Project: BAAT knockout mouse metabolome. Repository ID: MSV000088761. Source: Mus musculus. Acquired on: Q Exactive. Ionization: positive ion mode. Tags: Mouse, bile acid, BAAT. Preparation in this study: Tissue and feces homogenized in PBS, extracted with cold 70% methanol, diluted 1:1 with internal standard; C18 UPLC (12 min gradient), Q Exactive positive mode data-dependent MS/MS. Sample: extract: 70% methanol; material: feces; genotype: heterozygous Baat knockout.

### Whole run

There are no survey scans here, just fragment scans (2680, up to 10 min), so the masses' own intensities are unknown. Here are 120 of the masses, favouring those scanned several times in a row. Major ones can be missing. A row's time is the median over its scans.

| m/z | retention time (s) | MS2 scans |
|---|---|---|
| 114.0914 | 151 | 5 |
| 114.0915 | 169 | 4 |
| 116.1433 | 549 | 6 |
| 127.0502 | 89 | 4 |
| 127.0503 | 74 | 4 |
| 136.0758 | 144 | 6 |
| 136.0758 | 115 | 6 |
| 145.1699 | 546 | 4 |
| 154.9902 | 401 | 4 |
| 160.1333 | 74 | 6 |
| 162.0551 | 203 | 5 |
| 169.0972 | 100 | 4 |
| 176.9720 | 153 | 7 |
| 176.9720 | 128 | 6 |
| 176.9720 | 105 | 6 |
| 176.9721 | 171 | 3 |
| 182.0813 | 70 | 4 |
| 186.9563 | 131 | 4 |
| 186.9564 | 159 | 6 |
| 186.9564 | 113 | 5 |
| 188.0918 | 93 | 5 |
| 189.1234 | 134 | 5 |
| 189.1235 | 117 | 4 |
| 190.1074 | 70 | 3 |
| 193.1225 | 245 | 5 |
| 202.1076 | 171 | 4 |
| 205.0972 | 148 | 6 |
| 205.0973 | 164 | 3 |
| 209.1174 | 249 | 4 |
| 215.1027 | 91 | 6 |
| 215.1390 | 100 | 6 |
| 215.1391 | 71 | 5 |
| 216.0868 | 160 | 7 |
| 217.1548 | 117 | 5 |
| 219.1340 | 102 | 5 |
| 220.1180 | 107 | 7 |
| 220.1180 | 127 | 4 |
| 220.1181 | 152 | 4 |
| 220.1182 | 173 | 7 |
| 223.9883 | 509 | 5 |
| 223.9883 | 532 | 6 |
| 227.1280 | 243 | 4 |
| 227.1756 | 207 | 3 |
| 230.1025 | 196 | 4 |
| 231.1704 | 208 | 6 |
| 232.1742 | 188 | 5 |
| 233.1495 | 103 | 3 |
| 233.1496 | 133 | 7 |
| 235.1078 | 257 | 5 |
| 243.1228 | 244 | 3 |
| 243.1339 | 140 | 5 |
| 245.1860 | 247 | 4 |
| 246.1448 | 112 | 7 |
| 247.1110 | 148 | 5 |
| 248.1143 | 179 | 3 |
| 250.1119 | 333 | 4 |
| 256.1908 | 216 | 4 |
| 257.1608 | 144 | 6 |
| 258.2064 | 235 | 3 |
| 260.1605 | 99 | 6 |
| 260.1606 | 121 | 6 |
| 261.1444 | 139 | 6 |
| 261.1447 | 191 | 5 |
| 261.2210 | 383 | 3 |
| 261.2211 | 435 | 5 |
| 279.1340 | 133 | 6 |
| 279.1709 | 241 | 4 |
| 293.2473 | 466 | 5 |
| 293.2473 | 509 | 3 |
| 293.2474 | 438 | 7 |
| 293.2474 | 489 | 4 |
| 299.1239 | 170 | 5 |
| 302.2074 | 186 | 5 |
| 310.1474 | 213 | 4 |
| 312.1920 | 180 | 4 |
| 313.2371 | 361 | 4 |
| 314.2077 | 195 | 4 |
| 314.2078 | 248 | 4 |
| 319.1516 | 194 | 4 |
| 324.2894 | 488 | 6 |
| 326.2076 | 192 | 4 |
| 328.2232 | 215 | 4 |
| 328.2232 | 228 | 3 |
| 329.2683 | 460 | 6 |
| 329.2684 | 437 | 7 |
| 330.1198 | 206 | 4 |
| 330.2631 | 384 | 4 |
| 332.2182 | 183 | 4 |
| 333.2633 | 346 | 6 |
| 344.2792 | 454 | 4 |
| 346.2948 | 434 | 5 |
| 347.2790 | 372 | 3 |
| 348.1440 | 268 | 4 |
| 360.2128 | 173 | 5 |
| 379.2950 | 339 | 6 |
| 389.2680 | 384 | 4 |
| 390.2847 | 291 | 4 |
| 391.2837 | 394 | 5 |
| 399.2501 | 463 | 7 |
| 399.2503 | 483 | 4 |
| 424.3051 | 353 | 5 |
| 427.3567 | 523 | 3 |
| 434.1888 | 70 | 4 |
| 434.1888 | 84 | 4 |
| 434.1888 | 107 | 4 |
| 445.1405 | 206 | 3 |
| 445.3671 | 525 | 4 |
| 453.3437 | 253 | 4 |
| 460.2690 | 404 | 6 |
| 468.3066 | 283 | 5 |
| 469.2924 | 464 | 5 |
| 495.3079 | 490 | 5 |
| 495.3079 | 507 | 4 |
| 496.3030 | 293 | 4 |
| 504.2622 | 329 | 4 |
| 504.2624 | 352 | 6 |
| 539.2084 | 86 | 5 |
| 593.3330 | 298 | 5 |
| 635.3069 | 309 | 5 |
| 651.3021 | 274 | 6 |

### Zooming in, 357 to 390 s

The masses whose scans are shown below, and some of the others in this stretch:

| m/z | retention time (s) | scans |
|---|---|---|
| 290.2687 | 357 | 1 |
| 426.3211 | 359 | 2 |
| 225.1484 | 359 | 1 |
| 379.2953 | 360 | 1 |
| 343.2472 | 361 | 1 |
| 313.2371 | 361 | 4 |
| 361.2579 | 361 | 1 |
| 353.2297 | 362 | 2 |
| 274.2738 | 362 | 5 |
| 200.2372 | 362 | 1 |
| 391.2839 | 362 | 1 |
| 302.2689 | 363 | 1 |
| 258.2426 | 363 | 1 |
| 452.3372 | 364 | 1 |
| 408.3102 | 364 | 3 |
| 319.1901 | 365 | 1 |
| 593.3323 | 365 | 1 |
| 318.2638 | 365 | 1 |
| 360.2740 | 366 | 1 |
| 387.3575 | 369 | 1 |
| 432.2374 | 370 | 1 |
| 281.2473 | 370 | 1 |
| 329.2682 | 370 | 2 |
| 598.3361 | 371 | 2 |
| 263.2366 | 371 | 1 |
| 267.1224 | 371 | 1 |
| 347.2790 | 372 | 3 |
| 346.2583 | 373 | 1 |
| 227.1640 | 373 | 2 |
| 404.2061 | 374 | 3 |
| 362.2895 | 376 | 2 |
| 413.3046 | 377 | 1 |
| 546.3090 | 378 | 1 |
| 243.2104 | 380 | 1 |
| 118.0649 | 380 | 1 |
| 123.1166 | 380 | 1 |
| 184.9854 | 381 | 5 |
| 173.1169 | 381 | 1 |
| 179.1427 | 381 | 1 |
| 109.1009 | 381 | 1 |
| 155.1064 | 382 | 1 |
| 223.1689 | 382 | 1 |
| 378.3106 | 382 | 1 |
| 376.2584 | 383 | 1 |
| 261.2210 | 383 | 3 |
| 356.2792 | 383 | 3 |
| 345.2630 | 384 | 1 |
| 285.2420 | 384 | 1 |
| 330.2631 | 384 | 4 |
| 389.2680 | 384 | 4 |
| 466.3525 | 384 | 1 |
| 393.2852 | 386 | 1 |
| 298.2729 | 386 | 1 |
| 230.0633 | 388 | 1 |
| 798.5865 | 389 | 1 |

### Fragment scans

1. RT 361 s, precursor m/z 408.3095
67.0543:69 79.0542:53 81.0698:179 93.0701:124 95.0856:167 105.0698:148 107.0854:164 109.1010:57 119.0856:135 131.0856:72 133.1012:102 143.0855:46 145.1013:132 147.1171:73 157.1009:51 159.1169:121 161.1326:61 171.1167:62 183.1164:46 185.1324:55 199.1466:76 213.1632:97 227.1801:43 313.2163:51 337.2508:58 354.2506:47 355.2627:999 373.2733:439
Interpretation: Composition C24H42NO4+; not identified further. Class: Steroids and steroid derivatives.
Annotated peaks: 373.2733 C24H37O3+ (loss of H2O + NH3) | 355.2627 C24H35O2+ (loss of 2 H2O + NH3) | 313.2163 C21H29O2+ | 213.1632 C16H21+ | 185.1324 C14H17+ | 183.1164 C14H15+ | 171.1167 C13H15+ | 161.1326 C12H17+ | 159.1169 C12H15+ | 157.1009 C12H13+ | 147.1171 C11H15+ | 145.1013 C11H13+ | 143.0855 C11H11+ | 133.1012 C10H13+ | 131.0856 C10H11+ | 119.0856 C9H11+ | 109.1010 C8H13+ | 107.0854 C8H11+ | 105.0698 C8H9+ | 95.0856 C7H11+ | 93.0701 C7H9+ | 81.0698 C6H9+ | 79.0542 C6H7+ | 67.0543 C5H7+
Ranked candidates for C24H38O4 [M+NH4]+: Apocholic acid, CC(CCC(=O)O)C1CCC2=C3CCC4CC(O)CCC4(C)C3CC(O)C21C, p=0.37 | 7alpha-hydroxy-3-oxo-5beta-cholan-24-oate, CC(CCC(=O)O)C1CCC2C3C(O)CC4CC(=O)CCC4(C)C3CCC12C, p=0.07 | something else, p=0.56

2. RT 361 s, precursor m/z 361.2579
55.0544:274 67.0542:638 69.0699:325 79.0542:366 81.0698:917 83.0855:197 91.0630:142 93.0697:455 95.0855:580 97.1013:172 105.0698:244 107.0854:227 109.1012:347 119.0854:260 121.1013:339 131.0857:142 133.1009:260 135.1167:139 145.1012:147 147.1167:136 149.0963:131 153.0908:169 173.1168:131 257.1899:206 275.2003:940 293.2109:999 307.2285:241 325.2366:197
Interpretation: Ion C19H37O6+, likely [M+H]+ of C19H36O6; structure open. Class: Fatty Acyls.
Annotated peaks: 325.2366 C19H33O4+ (loss of 2 H2O) | 293.2109 C18H29O3+ | 275.2003 C18H27O2+ | 257.1899 C18H25O+ | 173.1168 C9H17O3+ | 153.0908 C9H13O2+ | 149.0963 C10H13O+ | 147.1167 C11H15+ | 145.1012 C11H13+ | 135.1167 C10H15+ | 133.1009 C10H13+ | 131.0857 C10H11+ | 121.1013 C9H13+ | 119.0854 C9H11+ | 109.1012 C8H13+ | 107.0854 C8H11+ | 105.0698 C8H9+ | 97.1013 C7H13+ | 95.0855 C7H11+ | 93.0697 C7H9+ | 83.0855 C6H11+ | 81.0698 C6H9+ | 79.0542 C6H7+ | 69.0699 C5H9+ | 67.0542 C5H7+ | 55.0544 C4H7+

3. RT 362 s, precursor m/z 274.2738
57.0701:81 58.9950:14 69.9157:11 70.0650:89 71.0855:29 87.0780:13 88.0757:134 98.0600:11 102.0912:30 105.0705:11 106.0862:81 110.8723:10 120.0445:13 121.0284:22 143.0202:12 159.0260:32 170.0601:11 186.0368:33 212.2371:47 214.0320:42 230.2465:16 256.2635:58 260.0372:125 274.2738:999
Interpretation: Composition C16H36NO2+; not identified further. Class: Fatty Acyls.
Annotated peaks: 274.2738 C16H36NO2+ (precursor) | 256.2635 C16H34NO+ (loss of H2O) | 212.2371 C14H30N+ (loss of C2H6O2) | 71.0855 C5H11+ | 57.0701 C4H9+

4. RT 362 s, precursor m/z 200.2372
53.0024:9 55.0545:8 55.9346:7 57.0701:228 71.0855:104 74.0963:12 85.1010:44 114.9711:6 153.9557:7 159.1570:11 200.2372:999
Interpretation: Composition C13H30N+; not identified further. Class: Organonitrogen compounds.
Annotated peaks: 200.2372 C13H30N+ (precursor) | 85.1010 C6H13+ | 74.0963 C4H12N+ | 71.0855 C5H11+ | 57.0701 C4H9+

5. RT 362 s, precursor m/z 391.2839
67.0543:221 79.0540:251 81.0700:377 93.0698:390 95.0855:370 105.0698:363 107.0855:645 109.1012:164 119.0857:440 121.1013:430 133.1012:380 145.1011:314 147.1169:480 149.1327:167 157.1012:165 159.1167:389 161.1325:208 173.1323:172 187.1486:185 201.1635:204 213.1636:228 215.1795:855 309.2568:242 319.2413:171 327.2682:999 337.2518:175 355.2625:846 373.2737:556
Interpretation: Composition C24H39O4+; not identified further. Class: Steroids and steroid derivatives.
Annotated peaks: 373.2737 C24H37O3+ (loss of H2O) | 355.2625 C24H35O2+ (loss of 2 H2O) | 337.2518 C24H33O+ (loss of 3 H2O) | 327.2682 C23H35O+ (loss of CH2O2 + H2O) | 319.2413 C24H31+ | 309.2568 C23H33+ | 215.1795 C16H23+ | 213.1636 C16H21+ | 201.1635 C15H21+ | 187.1486 C14H19+ | 173.1323 C13H17+ | 161.1325 C12H17+ | 159.1167 C12H15+ | 157.1012 C12H13+ | 149.1327 C11H17+ | 147.1169 C11H15+ | 145.1011 C11H13+ | 133.1012 C10H13+ | 121.1013 C9H13+ | 119.0857 C9H11+ | 109.1012 C8H13+ | 107.0855 C8H11+ | 105.0698 C8H9+ | 95.0855 C7H11+ | 93.0698 C7H9+ | 81.0700 C6H9+ | 79.0540 C6H7+ | 67.0543 C5H7+

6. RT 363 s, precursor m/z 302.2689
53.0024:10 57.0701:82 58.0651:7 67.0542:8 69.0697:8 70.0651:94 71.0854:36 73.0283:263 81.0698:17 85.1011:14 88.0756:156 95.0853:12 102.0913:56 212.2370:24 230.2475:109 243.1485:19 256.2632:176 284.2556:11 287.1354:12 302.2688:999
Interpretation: Ion C17H36NO3+, likely [M+H]+ of C17H35NO3; structure open.
Annotated peaks: 302.2688 C17H36NO3+ (precursor) | 256.2632 C16H34NO+ (loss of CH2O2) | 230.2475 C14H32NO+ (loss of C3H4O2) | 212.2370 C14H30N+ (loss of C3H6O3) | 102.0913 C5H12NO+ | 95.0853 C7H11+ | 88.0756 C4H10NO+ | 85.1011 C6H13+ | 81.0698 C6H9+ | 73.0283 C3H5O2+ | 71.0854 C5H11+ | 70.0651 C4H8N+ | 57.0701 C4H9+

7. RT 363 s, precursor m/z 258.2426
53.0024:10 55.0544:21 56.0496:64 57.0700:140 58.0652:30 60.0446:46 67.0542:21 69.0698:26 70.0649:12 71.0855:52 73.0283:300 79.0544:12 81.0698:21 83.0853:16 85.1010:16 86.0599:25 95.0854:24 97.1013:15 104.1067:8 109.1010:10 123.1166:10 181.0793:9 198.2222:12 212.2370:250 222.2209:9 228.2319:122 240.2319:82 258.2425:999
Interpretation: Composition C15H32NO2+; not identified further.
Annotated peaks: 258.2425 C15H32NO2+ (precursor) | 240.2319 C15H30NO+ (loss of H2O) | 228.2319 C14H30NO+ (loss of CH2O) | 212.2370 C14H30N+ (loss of CH2O2) | 97.1013 C7H13+ | 95.0854 C7H11+ | 86.0599 C4H8NO+ | 85.1010 C6H13+ | 83.0853 C6H11+ | 81.0698 C6H9+ | 73.0283 C3H5O2+ | 71.0855 C5H11+ | 70.0649 C4H8N+ | 69.0698 C5H9+ | 67.0542 C5H7+ | 60.0446 C2H6NO+ | 58.0652 C3H8N+ | 57.0700 C4H9+ | 56.0496 C3H6N+ | 55.0544 C4H7+

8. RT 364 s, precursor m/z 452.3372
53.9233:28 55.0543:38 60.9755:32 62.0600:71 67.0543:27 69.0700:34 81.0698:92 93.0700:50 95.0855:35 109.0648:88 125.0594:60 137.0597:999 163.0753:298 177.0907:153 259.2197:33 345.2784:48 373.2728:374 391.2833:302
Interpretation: Composition C26H46NO5+; not identified further.
Annotated peaks: 391.2833 C24H39O4+ (loss of C2H7NO) | 373.2728 C24H37O3+ | 345.2784 C23H37O2+ | 177.0907 C11H13O2+ | 163.0753 C10H11O2+ | 137.0597 C8H9O2+ | 125.0594 C7H9O2+ | 109.0648 C7H9O+ | 93.0700 C7H9+ | 81.0698 C6H9+ | 62.0600 C2H8NO+

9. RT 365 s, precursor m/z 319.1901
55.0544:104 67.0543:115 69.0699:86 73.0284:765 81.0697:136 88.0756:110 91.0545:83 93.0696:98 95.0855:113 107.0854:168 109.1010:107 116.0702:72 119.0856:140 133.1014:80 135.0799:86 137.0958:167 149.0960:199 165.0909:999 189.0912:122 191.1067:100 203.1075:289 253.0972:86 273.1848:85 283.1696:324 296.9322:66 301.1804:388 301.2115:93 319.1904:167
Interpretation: Composition C19H27O4+; not identified further.
Annotated peaks: 319.1904 C19H27O4+ (precursor) | 301.1804 C19H25O3+ (loss of H2O) | 283.1696 C19H23O2+ (loss of 2 H2O) | 273.1848 C18H25O2+ (loss of CH2O2) | 203.1075 C13H15O2+ | 191.1067 C12H15O2+ | 189.0912 C12H13O2+ | 165.0909 C10H13O2+ | 149.0960 C10H13O+ | 137.0958 C9H13O+ | 135.0799 C9H11O+ | 133.1014 C10H13+ | 119.0856 C9H11+ | 109.1010 C8H13+ | 107.0854 C8H11+ | 95.0855 C7H11+ | 93.0696 C7H9+ | 91.0545 C7H7+ | 81.0697 C6H9+ | 73.0284 C3H5O2+ | 69.0699 C5H9+ | 67.0543 C5H7+ | 55.0544 C4H7+

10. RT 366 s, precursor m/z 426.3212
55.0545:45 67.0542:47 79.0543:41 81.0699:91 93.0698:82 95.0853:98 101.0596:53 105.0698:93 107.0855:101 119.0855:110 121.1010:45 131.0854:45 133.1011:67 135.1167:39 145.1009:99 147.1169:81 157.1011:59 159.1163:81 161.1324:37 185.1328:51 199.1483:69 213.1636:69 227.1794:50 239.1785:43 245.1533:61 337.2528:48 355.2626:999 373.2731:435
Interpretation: Level 2: cholic acid | C24H40O5 | [M+NH4]+ | CC(CCC(=O)O)C1CCC2C3C(O)CC4CC(O)CCC4(C)C3CC(O)C12C. Compound class: Lipids and lipid-like molecules / Steroids and steroid derivatives.
Annotated peaks: 373.2731 C24H37O3+ (loss of 2 H2O + NH3) | 355.2626 C24H35O2+ | 337.2528 C24H33O+ | 227.1794 C17H23+ | 213.1636 C16H21+ | 199.1483 C15H19+ | 185.1328 C14H17+ | 161.1324 C12H17+ | 159.1163 C12H15+ | 157.1011 C12H13+ | 147.1169 C11H15+ | 145.1009 C11H13+ | 135.1167 C10H15+ | 133.1011 C10H13+ | 131.0854 C10H11+ | 121.1010 C9H13+ | 119.0855 C9H11+ | 107.0855 C8H11+ | 105.0698 C8H9+ | 101.0596 C5H9O2+ (piece *C(C)CCC(=O)O) | 95.0853 C7H11+ | 93.0698 C7H9+ | 81.0699 C6H9+ | 79.0543 C6H7+ | 67.0542 C5H7+ | 55.0545 C4H7+

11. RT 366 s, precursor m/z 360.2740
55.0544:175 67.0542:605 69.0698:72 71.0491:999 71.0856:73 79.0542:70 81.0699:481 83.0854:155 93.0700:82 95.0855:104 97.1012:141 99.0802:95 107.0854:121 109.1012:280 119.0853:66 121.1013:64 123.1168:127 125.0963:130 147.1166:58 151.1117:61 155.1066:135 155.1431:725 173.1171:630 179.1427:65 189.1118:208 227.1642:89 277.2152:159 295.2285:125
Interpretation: Ion C19H38NO5+, likely [M+NH4]+ of C19H34O5; structure open.
Annotated peaks: 277.2152 C18H29O2+ | 227.1642 C13H23O3+ | 189.1118 C9H17O4+ | 179.1427 C12H19O+ | 173.1171 C9H17O3+ | 155.1431 C10H19O+ | 155.1066 C9H15O2+ | 151.1117 C10H15O+ | 147.1166 C11H15+ | 125.0963 C8H13O+ | 123.1168 C9H15+ | 121.1013 C9H13+ | 119.0853 C9H11+ | 109.1012 C8H13+ | 107.0854 C8H11+ | 99.0802 C6H11O+ | 97.1012 C7H13+ | 95.0855 C7H11+ | 93.0700 C7H9+ | 83.0854 C6H11+ | 81.0699 C6H9+ | 79.0542 C6H7+ | 71.0856 C5H11+ | 71.0491 C4H7O+ | 69.0698 C5H9+ | 67.0542 C5H7+ | 55.0544 C4H7+

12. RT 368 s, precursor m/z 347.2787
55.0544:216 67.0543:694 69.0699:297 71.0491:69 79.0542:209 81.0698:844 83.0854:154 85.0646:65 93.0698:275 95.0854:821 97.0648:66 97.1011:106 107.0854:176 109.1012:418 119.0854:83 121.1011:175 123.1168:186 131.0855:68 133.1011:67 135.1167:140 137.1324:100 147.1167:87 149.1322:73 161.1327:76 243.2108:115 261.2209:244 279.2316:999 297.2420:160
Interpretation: Ion C19H39O5+, likely [M+H]+ of C19H38O5; structure open. Class: Fatty Acyls.
Annotated peaks: 297.2420 C18H33O3+ | 279.2316 C18H31O2+ | 261.2209 C18H29O+ | 243.2108 C18H27+ | 161.1327 C12H17+ | 149.1322 C11H17+ | 147.1167 C11H15+ | 137.1324 C10H17+ | 135.1167 C10H15+ | 133.1011 C10H13+ | 131.0855 C10H11+ | 123.1168 C9H15+ | 121.1011 C9H13+ | 119.0854 C9H11+ | 109.1012 C8H13+ | 107.0854 C8H11+ | 97.1011 C7H13+ | 97.0648 C6H9O+ | 95.0854 C7H11+ | 93.0698 C7H9+ | 85.0646 C5H9O+ | 83.0854 C6H11+ | 81.0698 C6H9+ | 79.0542 C6H7+ | 71.0491 C4H7O+ | 69.0699 C5H9+ | 67.0543 C5H7+ | 55.0544 C4H7+

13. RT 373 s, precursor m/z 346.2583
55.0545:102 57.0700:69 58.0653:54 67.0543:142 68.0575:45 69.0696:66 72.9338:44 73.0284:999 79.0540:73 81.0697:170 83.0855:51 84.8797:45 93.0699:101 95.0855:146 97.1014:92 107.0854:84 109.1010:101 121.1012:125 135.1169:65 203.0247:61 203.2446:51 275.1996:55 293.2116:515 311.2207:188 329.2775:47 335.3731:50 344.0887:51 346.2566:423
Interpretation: Composition C18H36NO5+; not identified further. This scan alone may not settle the call.
Annotated peaks: 346.2566 C18H36NO5+ (precursor) | 311.2207 C18H31O4+ (loss of H2O + NH3) | 293.2116 C18H29O3+ (loss of 2 H2O + NH3) | 275.1996 C18H27O2+ | 135.1169 C10H15+ | 121.1012 C9H13+ | 109.1010 C8H13+ | 107.0854 C8H11+ | 97.1014 C7H13+ | 95.0855 C7H11+ | 93.0699 C7H9+ | 83.0855 C6H11+ | 81.0697 C6H9+ | 79.0540 C6H7+ | 73.0284 C3H5O2+ | 69.0696 C5H9+ | 67.0543 C5H7+ | 57.0700 C4H9+ | 55.0545 C4H7+

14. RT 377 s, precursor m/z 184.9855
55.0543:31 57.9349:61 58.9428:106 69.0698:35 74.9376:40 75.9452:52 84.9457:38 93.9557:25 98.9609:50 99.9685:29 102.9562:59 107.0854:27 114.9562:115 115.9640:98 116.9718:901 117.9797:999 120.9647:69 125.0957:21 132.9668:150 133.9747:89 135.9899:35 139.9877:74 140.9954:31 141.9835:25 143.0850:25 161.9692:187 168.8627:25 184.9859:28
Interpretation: Likely inorganic or metal-containing ion.

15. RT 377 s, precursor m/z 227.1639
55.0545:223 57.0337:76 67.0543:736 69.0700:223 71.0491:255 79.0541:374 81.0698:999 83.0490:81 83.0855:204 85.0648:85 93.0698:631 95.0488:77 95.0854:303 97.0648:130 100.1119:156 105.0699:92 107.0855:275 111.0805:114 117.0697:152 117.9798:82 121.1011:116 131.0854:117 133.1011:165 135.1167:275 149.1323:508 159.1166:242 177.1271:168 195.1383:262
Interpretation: Ion C13H23O3+, likely [M+H]+ of C13H22O3; structure open. Class: Fatty Acyls.
Annotated peaks: 195.1383 C12H19O2+ (loss of CH4O) | 177.1271 C12H17O+ | 159.1166 C12H15+ | 149.1323 C11H17+ (loss of C2H6O3) | 135.1167 C10H15+ (loss of C3H8O3) | 133.1011 C10H13+ | 131.0854 C10H11+ | 121.1011 C9H13+ | 117.0697 C9H9+ | 111.0805 C7H11O+ | 107.0855 C8H11+ | 105.0699 C8H9+ | 97.0648 C6H9O+ | 95.0854 C7H11+ | 95.0488 C6H7O+ | 93.0698 C7H9+ | 85.0648 C5H9O+ | 83.0855 C6H11+ | 83.0490 C5H7O+ | 81.0698 C6H9+ | 79.0541 C6H7+ | 71.0491 C4H7O+ | 69.0700 C5H9+ | 67.0543 C5H7+ | 57.0337 C3H5O+ | 55.0545 C4H7+

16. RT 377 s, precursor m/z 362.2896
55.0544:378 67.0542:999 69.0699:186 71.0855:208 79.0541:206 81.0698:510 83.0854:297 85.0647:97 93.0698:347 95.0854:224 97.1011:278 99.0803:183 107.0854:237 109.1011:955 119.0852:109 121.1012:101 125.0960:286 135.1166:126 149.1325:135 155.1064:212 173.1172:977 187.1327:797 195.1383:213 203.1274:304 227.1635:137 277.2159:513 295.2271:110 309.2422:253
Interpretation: Ion C19H40NO5+, likely [M+NH4]+ of C19H36O5; structure open. Class: Fatty Acyls.
Annotated peaks: 309.2422 C19H33O3+ (loss of 2 H2O + NH3) | 295.2271 C18H31O3+ | 277.2159 C18H29O2+ | 203.1274 C10H19O4+ | 195.1383 C12H19O2+ | 187.1327 C10H19O3+ | 173.1172 C9H17O3+ | 155.1064 C9H15O2+ | 149.1325 C11H17+ | 135.1166 C10H15+ | 125.0960 C8H13O+ | 121.1012 C9H13+ | 119.0852 C9H11+ | 109.1011 C8H13+ | 107.0854 C8H11+ | 99.0803 C6H11O+ | 97.1011 C7H13+ | 95.0854 C7H11+ | 93.0698 C7H9+ | 85.0647 C5H9O+ | 83.0854 C6H11+ | 81.0698 C6H9+ | 79.0541 C6H7+ | 71.0855 C5H11+ | 69.0699 C5H9+ | 67.0542 C5H7+ | 55.0544 C4H7+

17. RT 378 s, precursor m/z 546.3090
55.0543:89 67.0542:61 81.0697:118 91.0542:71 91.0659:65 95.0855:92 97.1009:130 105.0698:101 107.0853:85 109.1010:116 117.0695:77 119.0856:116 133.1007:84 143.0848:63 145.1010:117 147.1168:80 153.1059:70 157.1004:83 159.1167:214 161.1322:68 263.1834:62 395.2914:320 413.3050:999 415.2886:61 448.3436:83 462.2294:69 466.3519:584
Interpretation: Composition C27H48NO8S+; not identified further. Class: Steroids and steroid derivatives.
Annotated peaks: 466.3519 C27H48NO5+ (loss of SO3) | 462.2294 C25H36NO5S+ | 448.3436 C27H46NO4+ (loss of H2O4S) | 415.2886 C23H43O4S+ | 263.1834 C17H27S+ | 161.1322 C12H17+ | 159.1167 C12H15+ | 157.1004 C12H13+ | 147.1168 C11H15+ | 145.1010 C11H13+ | 143.0848 C11H11+ | 133.1007 C10H13+ | 119.0856 C9H11+ | 117.0695 C9H9+ | 109.1010 C8H13+ | 107.0853 C8H11+ | 105.0698 C8H9+ | 97.1009 C7H13+ | 95.0855 C7H11+ | 91.0542 C7H7+ | 81.0697 C6H9+ | 67.0542 C5H7+ | 55.0543 C4H7+

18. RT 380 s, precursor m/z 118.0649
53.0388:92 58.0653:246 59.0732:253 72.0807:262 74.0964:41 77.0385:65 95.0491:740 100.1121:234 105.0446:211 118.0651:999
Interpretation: Composition C8H8N+; not identified further.

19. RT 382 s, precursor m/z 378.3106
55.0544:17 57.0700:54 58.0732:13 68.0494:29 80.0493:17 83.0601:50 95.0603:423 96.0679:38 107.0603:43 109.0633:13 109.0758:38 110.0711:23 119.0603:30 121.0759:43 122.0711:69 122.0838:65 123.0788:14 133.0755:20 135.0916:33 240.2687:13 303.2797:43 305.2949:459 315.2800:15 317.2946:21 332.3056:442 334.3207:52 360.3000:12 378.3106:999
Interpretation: Composition C22H40N3O2+; not identified further. Class: Carboxylic acids and derivatives. This scan alone may not settle the call.
Annotated peaks: 378.3106 C22H40N3O2+ (precursor) | 334.3207 C21H40N3+ (loss of CO2) | 332.3056 C21H38N3+ (loss of CH2O2) | 317.2946 C21H37N2+ (loss of CH3NO2) | 305.2949 C20H37N2+ (loss of C2H3NO2) | 303.2797 C20H35N2+ (loss of C2H5NO2) | 135.0916 C8H11N2+ | 133.0755 C8H9N2+ | 122.0838 C7H10N2+• | 122.0711 C6H8N3+ | 121.0759 C7H9N2+ | 119.0603 C7H7N2+ | 110.0711 C5H8N3+ | 109.0758 C6H9N2+ | 107.0603 C6H7N2+ | 95.0603 C5H7N2+ | 83.0601 C4H7N2+ | 68.0494 C4H6N+ | 57.0700 C4H9+
Ranked candidates for C22H39N3O2 [M+H]+: CCCCCCC=CCCCCCCCCNC(Cc1cnc[nH]1)C(=O)O (in silico), p=0.06 | CCCCCCCCCCCCCCCC1NC(C(=O)O)Cc2[nH]cnc21 (in silico), p=0.05 | something else, p=0.89

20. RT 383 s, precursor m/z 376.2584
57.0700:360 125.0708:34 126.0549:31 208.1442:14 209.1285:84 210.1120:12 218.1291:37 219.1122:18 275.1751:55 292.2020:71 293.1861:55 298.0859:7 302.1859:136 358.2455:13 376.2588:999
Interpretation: Likely CC(C)(C)C(=O)Nc1cc(NC(=O)C(C)(C)C)cc(NC(=O)C(C)(C)C)c1 (C21H33N3O3, [M+H]+). Class: Benzene and substituted derivatives.
Annotated peaks: 376.2588 C21H34N3O3+ (precursor) | 302.1859 C17H24N3O2+ (loss of C4H10O) | 293.1861 C16H25N2O3+ (loss of C5H9N) | 292.2020 C16H26N3O2+ (piece *Nc1cc(NC(=O)C(C)(C)C)cc(NC(=O)C(C)(C)C)c1) | 275.1751 C16H23N2O2+ (piece *c1cc(NC(=O)C(C)(C)C)cc(NC(=O)C(C)(C)C)c1) | 219.1122 C12H15N2O2+ | 218.1291 C12H16N3O+ | 209.1285 C11H17N2O2+ | 126.0549 C6H8NO2+ | 125.0708 C6H9N2O+ | 57.0700 C4H9+ (piece *C(C)(C)C)
Ranked candidates for C21H33N3O3 [M+H]+: CC(C)(C)C(=O)Nc1cc(NC(=O)C(C)(C)C)cc(NC(=O)C(C)(C)C)c1, p=0.75 | something else, p=0.25

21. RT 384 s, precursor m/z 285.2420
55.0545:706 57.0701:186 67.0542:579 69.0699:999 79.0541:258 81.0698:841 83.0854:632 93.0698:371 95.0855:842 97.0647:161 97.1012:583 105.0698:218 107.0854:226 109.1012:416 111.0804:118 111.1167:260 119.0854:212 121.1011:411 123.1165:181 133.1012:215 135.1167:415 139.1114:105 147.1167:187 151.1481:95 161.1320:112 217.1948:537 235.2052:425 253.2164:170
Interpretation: Composition C17H33O3+; not identified further. Class: Fatty Acyls.
Annotated peaks: 253.2164 C16H29O2+ (loss of CH4O) | 235.2052 C16H27O+ | 217.1948 C16H25+ | 151.1481 C11H19+ | 147.1167 C11H15+ | 139.1114 C9H15O+ | 135.1167 C10H15+ | 133.1012 C10H13+ | 123.1165 C9H15+ | 121.1011 C9H13+ | 119.0854 C9H11+ | 111.1167 C8H15+ | 111.0804 C7H11O+ | 109.1012 C8H13+ | 107.0854 C8H11+ | 105.0698 C8H9+ | 97.1012 C7H13+ | 97.0647 C6H9O+ | 95.0855 C7H11+ | 93.0698 C7H9+ | 83.0854 C6H11+ | 81.0698 C6H9+ | 79.0541 C6H7+ | 69.0699 C5H9+ | 67.0542 C5H7+ | 57.0701 C4H9+ | 55.0545 C4H7+

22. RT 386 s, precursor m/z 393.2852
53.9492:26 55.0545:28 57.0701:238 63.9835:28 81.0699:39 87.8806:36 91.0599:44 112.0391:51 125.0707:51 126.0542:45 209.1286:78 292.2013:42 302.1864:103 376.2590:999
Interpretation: Appears at about the same time as scan 20, and the two masses fit one molecule, C21H33N3O3, as [M+H]+ there and [M+NH4]+ here. [M+NH4]+ of C21H33N3O3; best candidate, uncertain: CC(C)(C)C(=O)Nc1cc(NC(=O)C(C)(C)C)cc(NC(=O)C(C)(C)C)c1. Class: Benzene and substituted derivatives.
Annotated peaks: 376.2590 C21H34N3O3+ (loss of NH3) | 302.1864 C19H26O3+• | 292.2013 C16H26N3O2+ | 209.1286 C11H17N2O2+ | 126.0542 C6H8NO2+ | 125.0707 C6H9N2O+ | 112.0391 C5H6NO2+ | 57.0701 C4H9+
Ranked candidates for C21H33N3O3 [M+NH4]+: CC(C)(C)C(=O)Nc1cc(NC(=O)C(C)(C)C)cc(NC(=O)C(C)(C)C)c1, p=0.58 | something else, p=0.42

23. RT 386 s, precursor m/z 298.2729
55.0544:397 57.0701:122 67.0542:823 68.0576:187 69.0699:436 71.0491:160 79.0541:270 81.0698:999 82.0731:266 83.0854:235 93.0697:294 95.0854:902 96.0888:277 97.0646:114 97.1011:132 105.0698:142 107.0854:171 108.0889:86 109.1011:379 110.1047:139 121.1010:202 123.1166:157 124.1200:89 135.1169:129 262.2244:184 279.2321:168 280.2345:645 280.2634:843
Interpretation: Composition C18H36NO2+; not identified further.
Annotated peaks: 280.2634 C18H34NO+ (loss of H2O) | 135.1169 C10H15+ | 123.1166 C9H15+ | 121.1010 C9H13+ | 109.1011 C8H13+ | 107.0854 C8H11+ | 105.0698 C8H9+ | 97.1011 C7H13+ | 97.0646 C6H9O+ | 95.0854 C7H11+ | 93.0697 C7H9+ | 83.0854 C6H11+ | 81.0698 C6H9+ | 79.0541 C6H7+ | 71.0491 C4H7O+ | 69.0699 C5H9+ | 67.0542 C5H7+ | 57.0701 C4H9+ | 55.0544 C4H7+

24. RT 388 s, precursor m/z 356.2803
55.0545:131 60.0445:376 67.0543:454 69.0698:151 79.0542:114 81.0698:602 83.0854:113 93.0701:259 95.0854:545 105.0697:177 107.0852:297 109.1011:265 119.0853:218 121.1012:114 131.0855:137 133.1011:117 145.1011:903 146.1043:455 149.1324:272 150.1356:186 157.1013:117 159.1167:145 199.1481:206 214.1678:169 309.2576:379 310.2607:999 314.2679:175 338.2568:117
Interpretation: By mass alone: 149.1324 C11H17+, 145.1011 C11H13+, 133.1011 C10H13+, 131.0855 C10H11+, 121.1012 C9H13+, 119.0853 C9H11+, 109.1011 C8H13+, 107.0852 C8H11+, 105.0697 C8H9+, 95.0854 C7H11+, 93.0701 C7H9+, 83.0854 C6H11+, 81.0698 C6H9+, 79.0542 C6H7+, 69.0698 C5H9+, 67.0543 C5H7+, 60.0445 C2H6NO+, 55.0545 C4H7+.

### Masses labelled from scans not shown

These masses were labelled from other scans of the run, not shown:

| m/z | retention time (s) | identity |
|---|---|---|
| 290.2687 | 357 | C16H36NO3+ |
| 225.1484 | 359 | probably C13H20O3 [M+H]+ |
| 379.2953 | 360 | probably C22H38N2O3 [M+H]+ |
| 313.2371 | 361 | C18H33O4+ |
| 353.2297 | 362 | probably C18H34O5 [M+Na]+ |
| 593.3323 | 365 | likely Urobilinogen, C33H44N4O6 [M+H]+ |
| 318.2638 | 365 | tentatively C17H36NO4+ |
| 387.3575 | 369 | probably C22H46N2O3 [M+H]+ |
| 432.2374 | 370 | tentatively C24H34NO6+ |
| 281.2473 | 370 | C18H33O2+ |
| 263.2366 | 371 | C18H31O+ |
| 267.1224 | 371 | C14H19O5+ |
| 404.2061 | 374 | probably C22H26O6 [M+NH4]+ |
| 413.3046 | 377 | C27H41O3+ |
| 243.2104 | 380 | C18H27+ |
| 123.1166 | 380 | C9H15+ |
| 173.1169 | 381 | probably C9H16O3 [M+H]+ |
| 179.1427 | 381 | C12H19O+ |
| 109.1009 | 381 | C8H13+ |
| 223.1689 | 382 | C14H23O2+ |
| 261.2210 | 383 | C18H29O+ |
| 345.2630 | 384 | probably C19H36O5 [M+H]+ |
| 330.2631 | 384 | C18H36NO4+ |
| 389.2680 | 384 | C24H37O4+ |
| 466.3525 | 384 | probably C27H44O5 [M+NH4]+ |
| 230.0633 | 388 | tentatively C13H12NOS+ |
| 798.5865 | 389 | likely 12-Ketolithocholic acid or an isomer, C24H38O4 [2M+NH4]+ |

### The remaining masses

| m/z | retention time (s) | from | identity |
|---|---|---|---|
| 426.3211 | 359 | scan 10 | putatively cholic acid, C24H40O5 [M+NH4]+ |
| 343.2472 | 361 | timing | probably [M+H-H2O]+ of the molecule that gives 361.2579 (C19H36O6) |
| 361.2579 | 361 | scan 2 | probably C19H36O6 [M+H]+ |
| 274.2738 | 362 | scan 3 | C16H36NO2+ |
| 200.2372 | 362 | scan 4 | C13H30N+ |
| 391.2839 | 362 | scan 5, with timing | probably [M+H-H2O]+ of the molecule that gives 426.3211 (putatively cholic acid) |
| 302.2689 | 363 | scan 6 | probably C17H35NO3 [M+H]+ |
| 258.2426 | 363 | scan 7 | C15H32NO2+ |
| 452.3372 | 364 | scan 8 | C26H46NO5+ |
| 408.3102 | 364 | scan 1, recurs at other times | C24H42NO4+ (perhaps background, or a peak's tail) |
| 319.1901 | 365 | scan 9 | C19H27O4+ |
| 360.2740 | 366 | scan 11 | probably C19H34O5 [M+NH4]+ |
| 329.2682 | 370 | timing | probably [M+H-H2O]+ of the molecule that gives 347.2790 (C19H38O5) |
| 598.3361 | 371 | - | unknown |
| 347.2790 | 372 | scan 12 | probably C19H38O5 [M+H]+ |
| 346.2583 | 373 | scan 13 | probably C18H36NO5+ |
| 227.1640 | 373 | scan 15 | probably C13H22O3 [M+H]+ |
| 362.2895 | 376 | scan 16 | probably C19H36O5 [M+NH4]+ |
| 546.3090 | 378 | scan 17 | C27H48NO8S+ |
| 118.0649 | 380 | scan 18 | probably C8H8N+ |
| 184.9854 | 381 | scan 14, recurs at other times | probably an inorganic or metal-containing ion (perhaps background, or a peak's tail) |
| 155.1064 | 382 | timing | probably [M+H-H2O]+ of the molecule that gives 173.1169 (C9H16O3) |
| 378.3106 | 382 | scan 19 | probably C22H40N3O2+ |
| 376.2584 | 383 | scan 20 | likely CC(C)(C)C(=O)Nc1cc(NC(=O)C(C)(C)C)cc(NC(=O)C(C)(C)C)c1, C21H33N3O3 [M+H]+, usually a lab contaminant |
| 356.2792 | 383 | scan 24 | unknown |
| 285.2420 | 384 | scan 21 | C17H33O3+ |
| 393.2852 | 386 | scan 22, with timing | probably [M+NH4]+ of the molecule that gives 376.2584 (C21H33N3O3), usually a lab contaminant |
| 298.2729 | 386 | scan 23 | C18H36NO2+ |

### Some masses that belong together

- At 359 s, 2 masses probably come from one molecule, putatively cholic acid (C24H40O5): 426.3211 [M+NH4]+ and 391.2839 [M+H-H2O]+.
- At 361 s, 2 masses probably come from one molecule, C19H36O6: 361.2579 [M+H]+ and 343.2472 [M+H-H2O]+.
- At 372 s, 2 masses probably come from one molecule, C19H38O5: 347.2790 [M+H]+ and 329.2682 [M+H-H2O]+.
- At 381 s, 2 masses probably come from one molecule, C9H16O3: 173.1169 [M+H]+ and 155.1064 [M+H-H2O]+.
- At 383 s, 2 masses probably come from one molecule, likely CC(C)(C)C(=O)Nc1cc(NC(=O)C(C)(C)C)cc(NC(=O)C(C)(C)C)c1 (C21H33N3O3), usually a lab contaminant: 376.2584 [M+H]+ and 393.2852 [M+NH4]+.